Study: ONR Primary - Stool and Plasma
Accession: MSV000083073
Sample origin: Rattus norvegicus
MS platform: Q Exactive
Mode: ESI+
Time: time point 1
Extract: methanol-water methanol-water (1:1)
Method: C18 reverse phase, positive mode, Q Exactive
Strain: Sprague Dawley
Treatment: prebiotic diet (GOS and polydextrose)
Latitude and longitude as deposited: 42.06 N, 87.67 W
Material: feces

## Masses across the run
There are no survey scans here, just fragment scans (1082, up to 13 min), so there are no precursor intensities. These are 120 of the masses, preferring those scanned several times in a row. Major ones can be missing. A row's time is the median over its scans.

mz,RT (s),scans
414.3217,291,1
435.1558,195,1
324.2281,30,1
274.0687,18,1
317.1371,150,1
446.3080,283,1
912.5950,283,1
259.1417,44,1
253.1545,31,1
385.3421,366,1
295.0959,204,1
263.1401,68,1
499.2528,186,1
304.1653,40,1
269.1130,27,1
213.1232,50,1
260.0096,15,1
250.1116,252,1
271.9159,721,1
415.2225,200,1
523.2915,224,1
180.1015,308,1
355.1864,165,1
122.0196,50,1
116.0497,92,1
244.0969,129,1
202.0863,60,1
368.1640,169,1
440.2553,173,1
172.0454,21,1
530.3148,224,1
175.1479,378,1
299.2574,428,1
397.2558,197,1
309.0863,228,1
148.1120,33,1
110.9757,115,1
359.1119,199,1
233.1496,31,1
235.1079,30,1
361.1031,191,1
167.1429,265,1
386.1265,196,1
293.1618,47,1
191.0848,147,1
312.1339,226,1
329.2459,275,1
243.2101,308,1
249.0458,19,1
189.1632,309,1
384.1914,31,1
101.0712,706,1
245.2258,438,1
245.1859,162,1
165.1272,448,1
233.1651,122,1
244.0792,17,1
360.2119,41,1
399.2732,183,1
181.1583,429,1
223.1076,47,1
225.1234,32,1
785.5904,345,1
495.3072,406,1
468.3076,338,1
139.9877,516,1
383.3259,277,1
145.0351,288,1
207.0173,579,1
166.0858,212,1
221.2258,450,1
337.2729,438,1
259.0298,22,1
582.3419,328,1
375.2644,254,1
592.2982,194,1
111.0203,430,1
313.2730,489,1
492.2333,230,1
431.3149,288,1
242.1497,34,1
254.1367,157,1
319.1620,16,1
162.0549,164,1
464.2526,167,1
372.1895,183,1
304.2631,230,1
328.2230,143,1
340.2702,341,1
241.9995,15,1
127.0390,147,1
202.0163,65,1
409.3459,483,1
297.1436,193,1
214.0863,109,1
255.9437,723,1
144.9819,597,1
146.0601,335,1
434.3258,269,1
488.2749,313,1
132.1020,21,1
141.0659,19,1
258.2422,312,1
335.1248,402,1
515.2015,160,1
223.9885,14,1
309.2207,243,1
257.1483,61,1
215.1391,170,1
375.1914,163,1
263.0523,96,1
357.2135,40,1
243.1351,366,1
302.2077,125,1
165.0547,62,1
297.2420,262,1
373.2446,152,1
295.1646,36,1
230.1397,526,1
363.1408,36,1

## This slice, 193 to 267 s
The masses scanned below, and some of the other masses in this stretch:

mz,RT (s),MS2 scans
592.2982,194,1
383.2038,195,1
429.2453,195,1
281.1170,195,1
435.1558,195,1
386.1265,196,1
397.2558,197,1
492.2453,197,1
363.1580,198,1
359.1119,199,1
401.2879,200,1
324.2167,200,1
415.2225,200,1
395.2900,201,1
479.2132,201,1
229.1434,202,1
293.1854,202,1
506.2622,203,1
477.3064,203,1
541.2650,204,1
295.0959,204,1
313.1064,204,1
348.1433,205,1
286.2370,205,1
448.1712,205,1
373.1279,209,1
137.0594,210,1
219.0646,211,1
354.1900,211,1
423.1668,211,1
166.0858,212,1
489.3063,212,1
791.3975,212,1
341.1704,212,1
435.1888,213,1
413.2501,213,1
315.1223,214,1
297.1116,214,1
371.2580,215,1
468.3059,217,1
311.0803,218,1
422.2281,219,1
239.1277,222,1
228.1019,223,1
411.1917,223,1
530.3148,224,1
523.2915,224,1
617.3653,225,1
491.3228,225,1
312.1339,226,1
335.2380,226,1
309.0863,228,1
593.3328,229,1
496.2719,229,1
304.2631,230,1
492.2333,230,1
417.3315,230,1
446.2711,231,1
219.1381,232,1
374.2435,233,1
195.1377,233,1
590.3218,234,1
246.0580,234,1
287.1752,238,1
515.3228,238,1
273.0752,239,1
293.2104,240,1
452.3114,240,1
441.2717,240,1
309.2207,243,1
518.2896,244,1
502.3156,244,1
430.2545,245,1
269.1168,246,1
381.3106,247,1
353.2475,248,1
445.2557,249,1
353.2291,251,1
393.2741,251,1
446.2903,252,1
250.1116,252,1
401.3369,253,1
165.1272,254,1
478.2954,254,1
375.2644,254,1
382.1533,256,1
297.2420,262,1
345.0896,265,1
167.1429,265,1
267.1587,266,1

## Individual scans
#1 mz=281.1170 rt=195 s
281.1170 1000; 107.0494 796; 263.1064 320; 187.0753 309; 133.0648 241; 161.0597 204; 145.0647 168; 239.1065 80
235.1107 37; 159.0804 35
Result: Ion formula C18H17O3+; adduct and structure open.
Peak formulas, by exact mass:
  107.0494 = C7H7O+
  133.0648 = C9H9O+
  145.0647 = C10H9O+
  159.0804 = C11H11O+
  161.0597 = C10H9O2+
  187.0753 = C12H11O2+ loss of C6H6O
  239.1065 = C16H15O2+ loss of C2H2O
  263.1064 = C18H15O2+ loss of H2O
  281.1170 = C18H17O3+ (precursor)

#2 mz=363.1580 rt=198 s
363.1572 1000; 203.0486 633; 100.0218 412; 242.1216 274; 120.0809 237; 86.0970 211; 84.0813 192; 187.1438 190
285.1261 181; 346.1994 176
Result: Likely formula C15H26N2O6S ([M+H]+, ion C15H27N2O6S+).
Peak formulas, by exact mass:
  84.0813 = C5H10N+
  86.0970 = C5H12N+
  100.0218 = C4H6NS+
  120.0809 = C8H10N+
  187.1438 = C9H19N2O2+
  203.0486 = C7H11N2O3S+
  242.1216 = C12H20NO2S+
  285.1261 = C13H21N2O3S+ loss of C2H6O3
  363.1572 = C15H27N2O6S+ (precursor)

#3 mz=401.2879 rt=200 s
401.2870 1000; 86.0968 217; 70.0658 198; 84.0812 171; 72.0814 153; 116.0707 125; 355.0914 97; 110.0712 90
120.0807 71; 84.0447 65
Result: By mass alone: 120.0807 C8H10N+, 116.0707 C5H10NO2+, 110.0712 C5H8N3+, 86.0968 C5H12N+, 84.0812 C5H10N+, 84.0447 C4H6NO+, 72.0814 C4H10N+, 70.0658 C4H8N+. Possible markers: 120.0807 (phenylalanine immonium), 110.0712 (histidine immonium), 86.0968 (leucine or isoleucine immonium). No confident formula. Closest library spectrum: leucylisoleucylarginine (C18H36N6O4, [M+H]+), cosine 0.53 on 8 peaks; too weak to name it.

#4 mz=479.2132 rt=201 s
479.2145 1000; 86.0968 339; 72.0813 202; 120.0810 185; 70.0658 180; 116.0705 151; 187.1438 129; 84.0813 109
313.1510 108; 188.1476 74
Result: By mass alone: 120.0810 C8H10N+, 116.0705 C5H10NO2+, 86.0968 C5H12N+, 84.0813 C5H10N+, 72.0813 C4H10N+, 70.0658 C4H8N+. Possible markers: 120.0810 (phenylalanine immonium), 86.0968 (leucine or isoleucine immonium), 84.0813 (lysine or pipecolate immonium). No confident formula. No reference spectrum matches.

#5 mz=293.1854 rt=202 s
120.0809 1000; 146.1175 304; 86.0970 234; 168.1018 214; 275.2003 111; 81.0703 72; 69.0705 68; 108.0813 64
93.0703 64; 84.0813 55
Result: Likely formula C16H24N2O3 ([M+H]+, ion C16H25N2O3+). Class: Carboxylic acids and derivatives.
Candidates for C16H24N2O3 [M+H]+, with the chance of each:
  COC(=O)C(CC(C)C)NC(=O)C(N)Cc1ccccc1 0.20
  something else 0.80
Peak formulas, by exact mass:
  69.0705 = C5H9+
  81.0703 = C6H9+
  84.0813 = C5H10N+
  86.0970 = C5H12N+
  93.0703 = C7H9+
  108.0813 = C7H10N+
  120.0809 = C8H10N+
  146.1175 = C7H16NO2+
  168.1018 = C9H14NO2+

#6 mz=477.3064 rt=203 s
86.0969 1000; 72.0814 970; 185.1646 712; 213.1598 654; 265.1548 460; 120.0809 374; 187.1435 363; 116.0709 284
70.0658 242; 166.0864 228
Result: Likely formula C25H40N4O5 ([M+H]+, ion C25H41N4O5+).
Candidates for C25H40N4O5 [M+H]+, with the chance of each:
  CCC(C)C(N)C(=O)NC(C(=O)NC(C(=O)NC(Cc1ccccc1)C(=O)O)C(C)C)C(C)C (in silico) 0.19
  CC(C)CC(N)C(=O)NC(C(=O)NC(C(=O)NC(Cc1ccccc1)C(=O)O)C(C)C)C(C)C (in silico) 0.03
  something else 0.78
Peak formulas, by exact mass:
  70.0658 = C4H8N+
  72.0814 = C4H10N+
  86.0969 = C5H12N+
  116.0709 = C5H10NO2+
  120.0809 = C8H10N+
  166.0864 = C9H12NO2+
  185.1646 = C10H21N2O+
  187.1435 = C9H19N2O2+
  213.1598 = C11H21N2O2+
  265.1548 = C14H21N2O3+

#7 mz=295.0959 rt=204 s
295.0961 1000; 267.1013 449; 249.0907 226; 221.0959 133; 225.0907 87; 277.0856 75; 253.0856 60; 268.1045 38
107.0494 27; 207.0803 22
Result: Ion formula C18H15O4+; adduct and structure open.
Peak formulas, by exact mass:
  107.0494 = C7H7O+
  207.0803 = C15H11O+ loss of C3H4O3
  221.0959 = C16H13O+ loss of C2H2O3
  225.0907 = C15H13O2+ loss of C3H2O2
  249.0907 = C17H13O2+ loss of CH2O2
  253.0856 = C16H13O3+ loss of C2H2O
  267.1013 = C17H15O3+ loss of CO
  277.0856 = C18H13O3+ loss of H2O
  295.0961 = C18H15O4+ (precursor)

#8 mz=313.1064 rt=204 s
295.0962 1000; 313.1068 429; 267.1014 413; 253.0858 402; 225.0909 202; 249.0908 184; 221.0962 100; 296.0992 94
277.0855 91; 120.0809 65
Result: Likely formula C18H16O5 ([M+H]+, ion C18H17O5+).
Peak formulas, by exact mass:
  221.0962 = C16H13O+ loss of C2H4O4
  225.0909 = C15H13O2+ loss of C3H4O3
  249.0908 = C17H13O2+ loss of CH2O2 + H2O
  253.0858 = C16H13O3+ loss of C2H4O2
  267.1014 = C17H15O3+ loss of CH2O2
  277.0855 = C18H13O3+ loss of 2 H2O
  295.0962 = C18H15O4+ loss of H2O
  313.1068 = C18H17O5+ (precursor)

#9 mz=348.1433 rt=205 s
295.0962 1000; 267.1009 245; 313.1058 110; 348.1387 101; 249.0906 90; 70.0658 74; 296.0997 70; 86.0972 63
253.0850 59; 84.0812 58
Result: Likely formula C18H18O6 ([M+NH4]+, ion C18H22NO6+).
Peak formulas, by exact mass:
  249.0906 = C17H13O2+
  295.0962 = C18H15O4+ loss of 2 H2O + NH3

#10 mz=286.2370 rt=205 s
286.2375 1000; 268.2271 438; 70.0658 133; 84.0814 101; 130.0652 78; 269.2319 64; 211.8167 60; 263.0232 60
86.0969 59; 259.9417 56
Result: Ion formula C16H32NO3+; adduct and structure open.
Candidates for C16H31NO3 [M+H]+, with the chance of each:
  10-hydroxy-11-piperidin-1-ylundecanoic acid, O=C(O)CCCCCCCCC(O)CN1CCCCC1 0.17
  CC1NC(CCCCCCCCCC(=O)O)CCC1O (in silico) 0.07
  something else 0.76
Peak formulas, by exact mass:
  70.0658 = C4H8N+
  84.0814 = C5H10N+
  86.0969 = C5H12N+
  268.2271 = C16H30NO2+ loss of H2O
  286.2375 = C16H32NO3+ (precursor)

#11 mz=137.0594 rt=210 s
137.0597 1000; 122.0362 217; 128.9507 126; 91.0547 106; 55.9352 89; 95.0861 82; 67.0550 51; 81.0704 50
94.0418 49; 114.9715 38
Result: Ion formula C8H9O2+; adduct and structure open.
Peak formulas, by exact mass:
  67.0550 = C5H7+ loss of C3H2O2
  81.0704 = C6H9+ loss of C2O2
  91.0547 = C7H7+ loss of CH2O2
  94.0418 = C6H6O+•
  122.0362 = C7H6O2+•
  137.0597 = C8H9O2+ (precursor)

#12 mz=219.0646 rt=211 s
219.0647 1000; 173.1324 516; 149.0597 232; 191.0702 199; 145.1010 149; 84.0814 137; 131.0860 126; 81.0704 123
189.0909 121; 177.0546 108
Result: Precursor loses CO to 191.0702, C2H2O to 177.0546. By mass alone: 131.0860 C10H11+, 84.0814 C5H10N+, 81.0704 C6H9+. Possible markers: 84.0814 (lysine or pipecolate immonium). No confident formula. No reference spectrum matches.

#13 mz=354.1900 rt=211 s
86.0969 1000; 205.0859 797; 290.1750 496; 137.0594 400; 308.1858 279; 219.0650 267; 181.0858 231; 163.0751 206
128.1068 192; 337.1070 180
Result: Likely formula C18H27NO6 ([M+H]+, ion C18H28NO6+). Class: Carboxylic acids and derivatives.
Candidates for C18H27NO6 [M+H]+, with the chance of each:
  CCC(C)C(NC(=O)CC1CCC(=O)C1CC=CCC(=O)O)C(=O)O 0.47
  something else 0.53
Peak formulas, by exact mass:
  86.0969 = C5H12N+
  128.1068 = C7H14NO+
  137.0594 = C8H9O2+
  163.0751 = C10H11O2+
  181.0858 = C10H13O3+
  205.0859 = C12H13O3+
  290.1750 = C17H24NO3+ loss of CH2O2 + H2O
  308.1858 = C17H26NO4+ loss of CH2O2

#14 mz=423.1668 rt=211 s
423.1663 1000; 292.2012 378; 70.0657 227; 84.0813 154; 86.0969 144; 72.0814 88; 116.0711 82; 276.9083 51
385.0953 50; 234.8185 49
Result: By mass alone: 116.0711 C5H10NO2+, 86.0969 C5H12N+, 84.0813 C5H10N+, 72.0814 C4H10N+, 70.0657 C4H8N+. Possible markers: 86.0969 (leucine or isoleucine immonium), 84.0813 (lysine or pipecolate immonium), 70.0657 (proline immonium). No confident formula. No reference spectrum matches.

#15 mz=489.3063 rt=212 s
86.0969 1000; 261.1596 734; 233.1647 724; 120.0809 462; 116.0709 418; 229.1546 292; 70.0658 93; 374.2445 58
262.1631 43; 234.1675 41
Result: Likely formula C26H40N4O5 ([M+H]+, ion C26H41N4O5+). Class: Polypeptides.
Candidates for C26H40N4O5 [M+H]+, with the chance of each:
  CCC(C)C(N)C(=O)NC(Cc1ccccc1)C(=O)NC(C(=O)N1CCCC1C(=O)O)C(C)CC (in silico) 0.09
  CCC(C)C(N)C(=O)NC(Cc1ccccc1)C(=O)NC(CC(C)C)C(=O)N1CCCC1C(=O)O (in silico) 0.03
  CCC(C)C(NC(=O)C(Cc1ccccc1)NC(=O)C(N)CC(C)C)C(=O)N1CCCC1C(=O)O (in silico) 0.03
  something else 0.85
Peak formulas, by exact mass:
  70.0658 = C4H8N+
  86.0969 = C5H12N+
  116.0709 = C5H10NO2+
  120.0809 = C8H10N+
  229.1546 = C11H21N2O3+
  233.1647 = C14H21N2O+
  261.1596 = C15H21N2O2+
  374.2445 = C21H32N3O3+

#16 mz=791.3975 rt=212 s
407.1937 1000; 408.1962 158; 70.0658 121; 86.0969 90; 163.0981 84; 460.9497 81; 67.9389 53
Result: Best ion formula, uncertain: C44H56N4NaO8+. This ion alone may not settle the call.
Peak formulas, by exact mass:
  70.0658 = C4H8N+
  86.0969 = C5H12N+
  163.0981 = C8H11N4+

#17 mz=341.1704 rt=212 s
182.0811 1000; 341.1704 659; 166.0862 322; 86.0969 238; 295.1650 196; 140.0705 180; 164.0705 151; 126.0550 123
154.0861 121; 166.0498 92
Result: Ion formula C16H25N2O6+; adduct and structure open. Class: Carboxylic acids and derivatives.
Peak formulas, by exact mass:
  86.0969 = C5H12N+
  126.0550 = C6H8NO2+
  140.0705 = C7H10NO2+
  154.0861 = C8H12NO2+
  164.0705 = C9H10NO2+
  166.0498 = C8H8NO3+
  166.0862 = C9H12NO2+
  182.0811 = C9H12NO3+
  295.1650 = C15H23N2O4+ loss of CH2O2
  341.1704 = C16H25N2O6+ (precursor)

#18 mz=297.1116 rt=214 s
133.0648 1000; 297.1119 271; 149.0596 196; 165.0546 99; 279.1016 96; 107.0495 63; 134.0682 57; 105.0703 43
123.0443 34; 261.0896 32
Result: Level 3: related to the [M+H-H2O]+ ion of Enterolactone, O=C1OCC(Cc2cccc(O)c2)C1Cc1cccc(O)c1, with +O (+15.9949 Da). Ion formula C18H17O4+. Probably an extra oxygen (hydroxylated or oxidized form); the site is not known. The scaffold is a hypothesis.
Peak formulas, by exact mass:
  105.0703 = C8H9+
  107.0495 = C7H7O+
  123.0443 = C7H7O2+
  133.0648 = C9H9O+
  149.0596 = C9H9O2+
  165.0546 = C9H9O3+
  279.1016 = C18H15O3+ loss of H2O
  297.1119 = C18H17O4+ (precursor)

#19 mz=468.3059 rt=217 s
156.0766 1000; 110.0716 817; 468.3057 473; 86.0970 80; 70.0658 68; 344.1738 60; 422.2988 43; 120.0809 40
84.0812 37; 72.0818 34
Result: Likely formula C24H41N3O6 ([M+H]+, ion C24H42N3O6+).
Peak formulas, by exact mass:
  70.0658 = C4H8N+
  86.0970 = C5H12N+
  110.0716 = C5H8N3+
  156.0766 = C6H10N3O2+
  468.3057 = C24H42N3O6+ (precursor)

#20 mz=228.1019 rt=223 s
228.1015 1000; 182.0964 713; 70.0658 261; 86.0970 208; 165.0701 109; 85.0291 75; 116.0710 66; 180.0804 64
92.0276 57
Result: Likely formula C14H13NO2 ([M+H]+, ion C14H14NO2+).
Peak formulas, by exact mass:
  70.0658 = C4H8N+
  85.0291 = C4H5O2+
  165.0701 = C13H9+ loss of CH5NO2
  180.0804 = C13H10N+ loss of CH4O2
  182.0964 = C13H12N+ loss of CH2O2
  228.1015 = C14H14NO2+ (precursor)

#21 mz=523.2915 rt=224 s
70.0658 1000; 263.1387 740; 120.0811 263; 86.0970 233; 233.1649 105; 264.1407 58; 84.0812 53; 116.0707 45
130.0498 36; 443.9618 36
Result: Likely formula C29H38N4O5 ([M+H]+, ion C29H39N4O5+).
Candidates for C29H38N4O5 [M+H]+, with the chance of each:
  CCC(C)C(NC(=O)C(N)Cc1ccccc1)C(=O)N1CCCC1C(=O)NC(Cc1ccccc1)C(=O)O (in silico) 0.05
  CC(C)CC(N)C(=O)NC(Cc1ccccc1)C(=O)N1CCCC1C(=O)NC(Cc1ccccc1)C(=O)O (in silico) 0.05
  CC(C)CC(NC(=O)C(N)Cc1ccccc1)C(=O)N1CCCC1C(=O)NC(Cc1ccccc1)C(=O)O (in silico) 0.03
  something else 0.87
Peak formulas, by exact mass:
  70.0658 = C4H8N+
  84.0812 = C5H10N+
  86.0970 = C5H12N+
  116.0707 = C5H10NO2+
  120.0811 = C8H10N+
  233.1649 = C14H21N2O+
  263.1387 = C14H19N2O3+

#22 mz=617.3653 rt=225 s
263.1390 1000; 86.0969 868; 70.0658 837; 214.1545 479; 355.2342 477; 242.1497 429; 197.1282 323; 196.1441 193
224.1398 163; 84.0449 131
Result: Likely formula C31H48N6O7 ([M+H]+, ion C31H49N6O7+). Class: Polypeptides.
Peak formulas, by exact mass:
  70.0658 = C4H8N+
  84.0449 = C4H6NO+
  86.0969 = C5H12N+
  196.1441 = C10H18N3O+
  197.1282 = C10H17N2O2+
  214.1545 = C10H20N3O2+
  224.1398 = C11H18N3O2+
  242.1497 = C11H20N3O3+
  263.1390 = C14H19N2O3+
  355.2342 = C17H31N4O4+

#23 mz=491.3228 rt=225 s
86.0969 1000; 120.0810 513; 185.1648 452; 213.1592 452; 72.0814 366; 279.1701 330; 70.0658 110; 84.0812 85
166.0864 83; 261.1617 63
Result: [M+H]+ of C26H42N4O5; a weak lead is CC(C)CC(N)C(=O)NC(CC(C)C)C(=O)NC(C(=O)NC(Cc1ccccc1)C(=O)O)C(C)C or something close to it. Class: Polypeptides.
Peak formulas, by exact mass:
  70.0658 = C4H8N+
  72.0814 = C4H10N+
  84.0812 = C5H10N+
  86.0969 = C5H12N+
  120.0810 = C8H10N+
  166.0864 = C9H12NO2+
  185.1648 = C10H21N2O+
  213.1592 = C11H21N2O2+
  279.1701 = C15H23N2O3+

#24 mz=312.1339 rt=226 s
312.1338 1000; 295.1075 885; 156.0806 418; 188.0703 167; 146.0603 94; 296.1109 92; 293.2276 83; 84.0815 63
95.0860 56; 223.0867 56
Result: Likely formula C17H17N3O3 ([M+H]+, ion C17H18N3O3+).
Peak formulas, by exact mass:
  84.0815 = C5H10N+
  95.0860 = C7H11+
  146.0603 = C9H8NO+
  156.0806 = C11H10N+
  188.0703 = C11H10NO2+
  223.0867 = C14H11N2O+ loss of C3H7NO2
  295.1075 = C17H15N2O3+ loss of NH3
  312.1338 = C17H18N3O3+ (precursor)

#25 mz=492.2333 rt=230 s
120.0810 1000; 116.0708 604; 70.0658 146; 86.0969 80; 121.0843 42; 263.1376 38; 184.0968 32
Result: Ion formula C24H34N3O8+; adduct and structure open. Class: Carboxylic acids and derivatives.
Peak formulas, by exact mass:
  70.0658 = C4H8N+
  86.0969 = C5H12N+
  116.0708 = C5H10NO2+
  120.0810 = C8H10N+

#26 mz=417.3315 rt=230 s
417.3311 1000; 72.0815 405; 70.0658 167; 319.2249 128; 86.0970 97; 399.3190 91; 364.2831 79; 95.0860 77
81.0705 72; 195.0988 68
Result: Ion formula C22H45N2O5+; adduct and structure open.
Peak formulas, by exact mass:
  70.0658 = C4H8N+
  72.0815 = C4H10N+
  81.0705 = C6H9+
  86.0970 = C5H12N+
  95.0860 = C7H11+
  195.0988 = C6H15N2O5+
  417.3311 = C22H45N2O5+ (precursor)

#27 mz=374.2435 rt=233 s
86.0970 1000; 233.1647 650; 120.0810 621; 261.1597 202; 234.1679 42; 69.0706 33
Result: Ion formula C21H32N3O3+; adduct and structure open.
Peak formulas, by exact mass:
  86.0970 = C5H12N+
  120.0810 = C8H10N+
  233.1647 = C14H21N2O+
  261.1597 = C15H21N2O2+

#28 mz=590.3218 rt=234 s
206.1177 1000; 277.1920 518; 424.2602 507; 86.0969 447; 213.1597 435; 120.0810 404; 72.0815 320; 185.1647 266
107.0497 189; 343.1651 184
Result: Likely formula C34H43N3O6 ([M+H]+, ion C34H44N3O6+). A better scan would help confirm this.
Candidates for C34H43N3O6 [M+H]+, with the chance of each:
  O=C(CCc1ccc(O)cc1)NCCCCN(CCCNC(=O)CCc1ccc(O)cc1)C(=O)CCc1ccc(O)cc1 (in silico) 0.14
  something else 0.86
Peak formulas, by exact mass:
  72.0815 = C4H10N+
  86.0969 = C5H12N+
  107.0497 = C7H7O+
  120.0810 = C8H10N+
  185.1647 = C10H21N2O+
  206.1177 = C12H16NO2+
  213.1597 = C11H21N2O2+
  277.1920 = C16H25N2O2+
  343.1651 = C19H23N2O4+
  424.2602 = C25H34N3O3+

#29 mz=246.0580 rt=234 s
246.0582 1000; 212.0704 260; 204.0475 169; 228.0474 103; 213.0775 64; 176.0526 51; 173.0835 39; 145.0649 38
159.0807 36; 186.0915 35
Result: Likely formula C13H11NO2S ([M+H]+, ion C13H12NO2S+).
Peak formulas, by exact mass:
  145.0649 = C10H9O+
  159.0807 = C11H11O+ loss of C2HNOS
  173.0835 = C11H11NO+•
  176.0526 = C10H10NS+ loss of C3H2O2
  186.0915 = C12H12NO+ loss of COS
  204.0475 = C11H10NOS+ loss of C2H2O
  212.0704 = C13H10NO2+ loss of H2S
  228.0474 = C13H10NOS+ loss of H2O
  246.0582 = C13H12NO2S+ (precursor)

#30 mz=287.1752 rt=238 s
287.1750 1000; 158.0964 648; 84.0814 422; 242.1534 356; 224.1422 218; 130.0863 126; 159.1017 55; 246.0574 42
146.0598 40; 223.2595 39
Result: Best ion formula, uncertain: C17H23N2O2+.
Peak formulas, by exact mass:
  84.0814 = C5H10N+
  130.0863 = C6H12NO2+
  146.0598 = C9H8NO+
  158.0964 = C11H12N+
  242.1534 = C16H20NO+ loss of CH3NO
  287.1750 = C17H23N2O2+ (precursor)

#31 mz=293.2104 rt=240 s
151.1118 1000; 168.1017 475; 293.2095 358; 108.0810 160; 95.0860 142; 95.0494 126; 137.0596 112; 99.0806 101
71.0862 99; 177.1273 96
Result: Ion formula C18H29O3+; adduct and structure open.
Peak formulas, by exact mass:
  71.0862 = C5H11+
  95.0494 = C6H7O+
  95.0860 = C7H11+
  99.0806 = C6H11O+
  137.0596 = C8H9O2+
  151.1118 = C10H15O+
  177.1273 = C12H17O+
  293.2095 = C18H29O3+ (precursor)

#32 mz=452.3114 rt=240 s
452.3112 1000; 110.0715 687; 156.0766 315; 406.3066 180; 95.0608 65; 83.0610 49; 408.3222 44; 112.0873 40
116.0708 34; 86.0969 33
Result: Likely formula C24H41N3O5 ([M+H]+, ion C24H42N3O5+). Class: Carboxylic acids and derivatives.
Candidates for C24H41N3O5 [M+H]+, with the chance of each:
  O=C(O)CCCCCCCCCCCCCCCCC(=O)NC(Cc1cnc[nH]1)C(=O)O (in silico) 0.12
  O=C(CCCCCCCC1OC1CCCCCCCCO)NC(Cc1cnc[nH]1)C(=O)O (in silico) 0.04
  something else 0.84
Peak formulas, by exact mass:
  83.0610 = C4H7N2+
  86.0969 = C5H12N+
  95.0608 = C5H7N2+
  110.0715 = C5H8N3+
  112.0873 = C5H10N3+
  116.0708 = C5H10NO2+
  156.0766 = C6H10N3O2+
  406.3066 = C23H40N3O3+ loss of CH2O2
  408.3222 = C23H42N3O3+ loss of CO2
  452.3112 = C24H42N3O5+ (precursor)

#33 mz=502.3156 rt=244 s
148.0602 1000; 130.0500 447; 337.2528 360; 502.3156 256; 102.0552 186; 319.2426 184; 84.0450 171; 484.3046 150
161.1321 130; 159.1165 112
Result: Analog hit: Asp-bMCA | CC(CCC(=O)NC(CC(=O)O)C(=O)O)C1CCC2C3C(O)C(O)C4CC(O)CCC4(C)C3CCC12C | [M+H-2H2O]+ | delta +14.0157 | +CH2. Ion formula C29H44NO6+. Most simply one more CH2 (methylated form or homolog), position undetermined. The link is tentative.
Peak formulas, by exact mass:
  102.0552 = C4H8NO2+
  130.0500 = C5H8NO3+
  148.0602 = C5H10NO4+
  159.1165 = C12H15+
  161.1321 = C12H17+
  319.2426 = C24H31+
  337.2528 = C24H33O+
  502.3156 = C29H44NO6+ (precursor)

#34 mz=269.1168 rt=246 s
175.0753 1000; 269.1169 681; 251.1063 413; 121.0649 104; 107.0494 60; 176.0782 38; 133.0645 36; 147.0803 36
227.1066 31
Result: Ion formula C17H17O3+; adduct and structure open.
Peak formulas, by exact mass:
  107.0494 = C7H7O+
  121.0649 = C8H9O+
  175.0753 = C11H11O2+ loss of C6H6O
  251.1063 = C17H15O2+ loss of H2O
  269.1169 = C17H17O3+ (precursor)

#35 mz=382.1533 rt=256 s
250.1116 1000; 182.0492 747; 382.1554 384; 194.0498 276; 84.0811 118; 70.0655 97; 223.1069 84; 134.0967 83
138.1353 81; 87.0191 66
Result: Likely CSc1nc(NCC=C(C)C)c2ncn(C3OC(CO)C(O)C3O)c2n1 (C16H23N5O4S, [M+H]+). Class: Purine nucleosides.
Candidates for C16H23N5O4S [M+H]+, with the chance of each:
  CSc1nc(NCC=C(C)C)c2ncn(C3OC(CO)C(O)C3O)c2n1 0.75
  something else 0.25
Peak formulas, by exact mass:
  70.0655 = C4H8N+
  84.0811 = C5H10N+ (piece *NCC=C(C)C)
  87.0191 = C2H3N2O2+
  134.0967 = C9H12N+
  194.0498 = C7H8N5S+
  382.1554 = C16H24N5O4S+ (precursor)

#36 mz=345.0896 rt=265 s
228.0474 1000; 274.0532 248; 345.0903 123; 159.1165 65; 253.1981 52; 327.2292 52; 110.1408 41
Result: Ranked ion formulas (unconfirmed): C17H17N2O4S+ 0.60; C11H18N2NaO9+ 0.40. Top candidate: [M+H]+ of C17H16N2O4S. Assuming C17H17N2O4S+: assigned ions: 274.0532 C14H12NO3S+, 228.0474 C13H10NOS+. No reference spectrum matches.

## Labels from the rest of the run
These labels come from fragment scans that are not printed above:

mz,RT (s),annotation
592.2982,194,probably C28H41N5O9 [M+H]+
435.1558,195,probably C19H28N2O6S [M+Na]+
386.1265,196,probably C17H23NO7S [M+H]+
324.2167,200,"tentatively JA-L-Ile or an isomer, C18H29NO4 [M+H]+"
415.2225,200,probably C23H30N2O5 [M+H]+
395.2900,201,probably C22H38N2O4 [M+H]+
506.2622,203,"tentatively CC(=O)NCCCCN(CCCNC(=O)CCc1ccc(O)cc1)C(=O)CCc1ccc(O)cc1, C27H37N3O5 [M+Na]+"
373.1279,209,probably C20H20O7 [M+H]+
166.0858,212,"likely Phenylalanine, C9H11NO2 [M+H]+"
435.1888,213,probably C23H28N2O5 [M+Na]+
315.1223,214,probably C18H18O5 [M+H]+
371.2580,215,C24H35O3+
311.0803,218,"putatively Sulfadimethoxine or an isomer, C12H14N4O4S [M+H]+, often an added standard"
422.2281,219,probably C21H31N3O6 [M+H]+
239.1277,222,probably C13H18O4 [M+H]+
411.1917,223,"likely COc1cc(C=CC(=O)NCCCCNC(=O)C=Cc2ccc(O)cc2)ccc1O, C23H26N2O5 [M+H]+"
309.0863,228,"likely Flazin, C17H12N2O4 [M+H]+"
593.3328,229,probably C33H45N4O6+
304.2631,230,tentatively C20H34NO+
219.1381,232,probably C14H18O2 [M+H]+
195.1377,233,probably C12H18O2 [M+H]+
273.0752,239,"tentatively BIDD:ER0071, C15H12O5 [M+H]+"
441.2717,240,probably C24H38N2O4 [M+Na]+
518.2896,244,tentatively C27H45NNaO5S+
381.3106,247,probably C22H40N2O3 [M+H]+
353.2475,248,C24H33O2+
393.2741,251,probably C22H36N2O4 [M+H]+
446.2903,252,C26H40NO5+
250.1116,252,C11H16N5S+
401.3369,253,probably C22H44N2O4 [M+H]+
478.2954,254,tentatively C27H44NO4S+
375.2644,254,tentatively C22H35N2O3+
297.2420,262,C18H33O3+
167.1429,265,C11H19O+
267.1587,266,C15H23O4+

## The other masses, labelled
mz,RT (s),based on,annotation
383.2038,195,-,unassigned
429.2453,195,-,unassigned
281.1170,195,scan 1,C18H17O3+
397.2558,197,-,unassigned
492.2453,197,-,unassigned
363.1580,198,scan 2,probably C15H26N2O6S [M+H]+
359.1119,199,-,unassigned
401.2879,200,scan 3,unassigned
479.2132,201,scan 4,unassigned
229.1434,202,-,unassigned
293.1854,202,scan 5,probably C16H24N2O3 [M+H]+
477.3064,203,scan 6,probably C25H40N4O5 [M+H]+
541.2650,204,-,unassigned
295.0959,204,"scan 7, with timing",probably [M+H-H2O]+ of the molecule that gives 313.1064 (C18H16O5)
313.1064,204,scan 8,probably C18H16O5 [M+H]+
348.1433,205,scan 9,probably C18H18O6 [M+NH4]+
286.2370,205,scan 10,C16H32NO3+
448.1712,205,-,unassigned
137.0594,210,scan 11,C8H9O2+
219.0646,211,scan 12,unassigned
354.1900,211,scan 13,probably C18H27NO6 [M+H]+
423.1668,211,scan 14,unassigned
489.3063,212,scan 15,probably C26H40N4O5 [M+H]+
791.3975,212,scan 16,tentatively C44H56N4NaO8+
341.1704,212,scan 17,C16H25N2O6+
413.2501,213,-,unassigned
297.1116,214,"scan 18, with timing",probably [M+H-H2O]+ of the molecule that gives 315.1223 (C18H18O5)
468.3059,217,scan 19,probably C24H41N3O6 [M+H]+
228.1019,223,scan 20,probably C14H13NO2 [M+H]+
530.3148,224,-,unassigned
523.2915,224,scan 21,probably C29H38N4O5 [M+H]+
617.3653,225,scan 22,probably C31H48N6O7 [M+H]+
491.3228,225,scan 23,"tentatively CC(C)CC(N)C(=O)NC(CC(C)C)C(=O)NC(C(=O)NC(Cc1ccccc1)C(=O)O)C(C)C or an isomer, C26H42N4O5 [M+H]+"
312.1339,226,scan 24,probably C17H17N3O3 [M+H]+
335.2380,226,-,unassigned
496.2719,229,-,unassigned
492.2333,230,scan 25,C24H34N3O8+
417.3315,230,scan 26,C22H45N2O5+
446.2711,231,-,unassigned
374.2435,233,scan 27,C21H32N3O3+
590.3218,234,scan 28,probably C34H43N3O6 [M+H]+
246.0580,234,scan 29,probably C13H11NO2S [M+H]+
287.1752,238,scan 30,tentatively C17H23N2O2+
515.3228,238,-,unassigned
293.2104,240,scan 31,C18H29O3+
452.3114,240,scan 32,probably C24H41N3O5 [M+H]+
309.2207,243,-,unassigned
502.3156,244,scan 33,C29H44NO6+
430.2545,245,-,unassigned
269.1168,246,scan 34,C17H17O3+
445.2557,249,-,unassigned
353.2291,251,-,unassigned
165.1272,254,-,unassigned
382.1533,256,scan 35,"likely CSc1nc(NCC=C(C)C)c2ncn(C3OC(CO)C(O)C3O)c2n1, C16H23N5O4S [M+H]+"
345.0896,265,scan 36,unassigned

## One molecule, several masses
- At 204 s, 2 masses probably come from one molecule, C18H16O5: 313.1064 [M+H]+ and 295.0959 [M+H-H2O]+.
- At 214 s, 2 masses probably come from one molecule, C18H18O5: 315.1223 [M+H]+ and 297.1116 [M+H-H2O]+.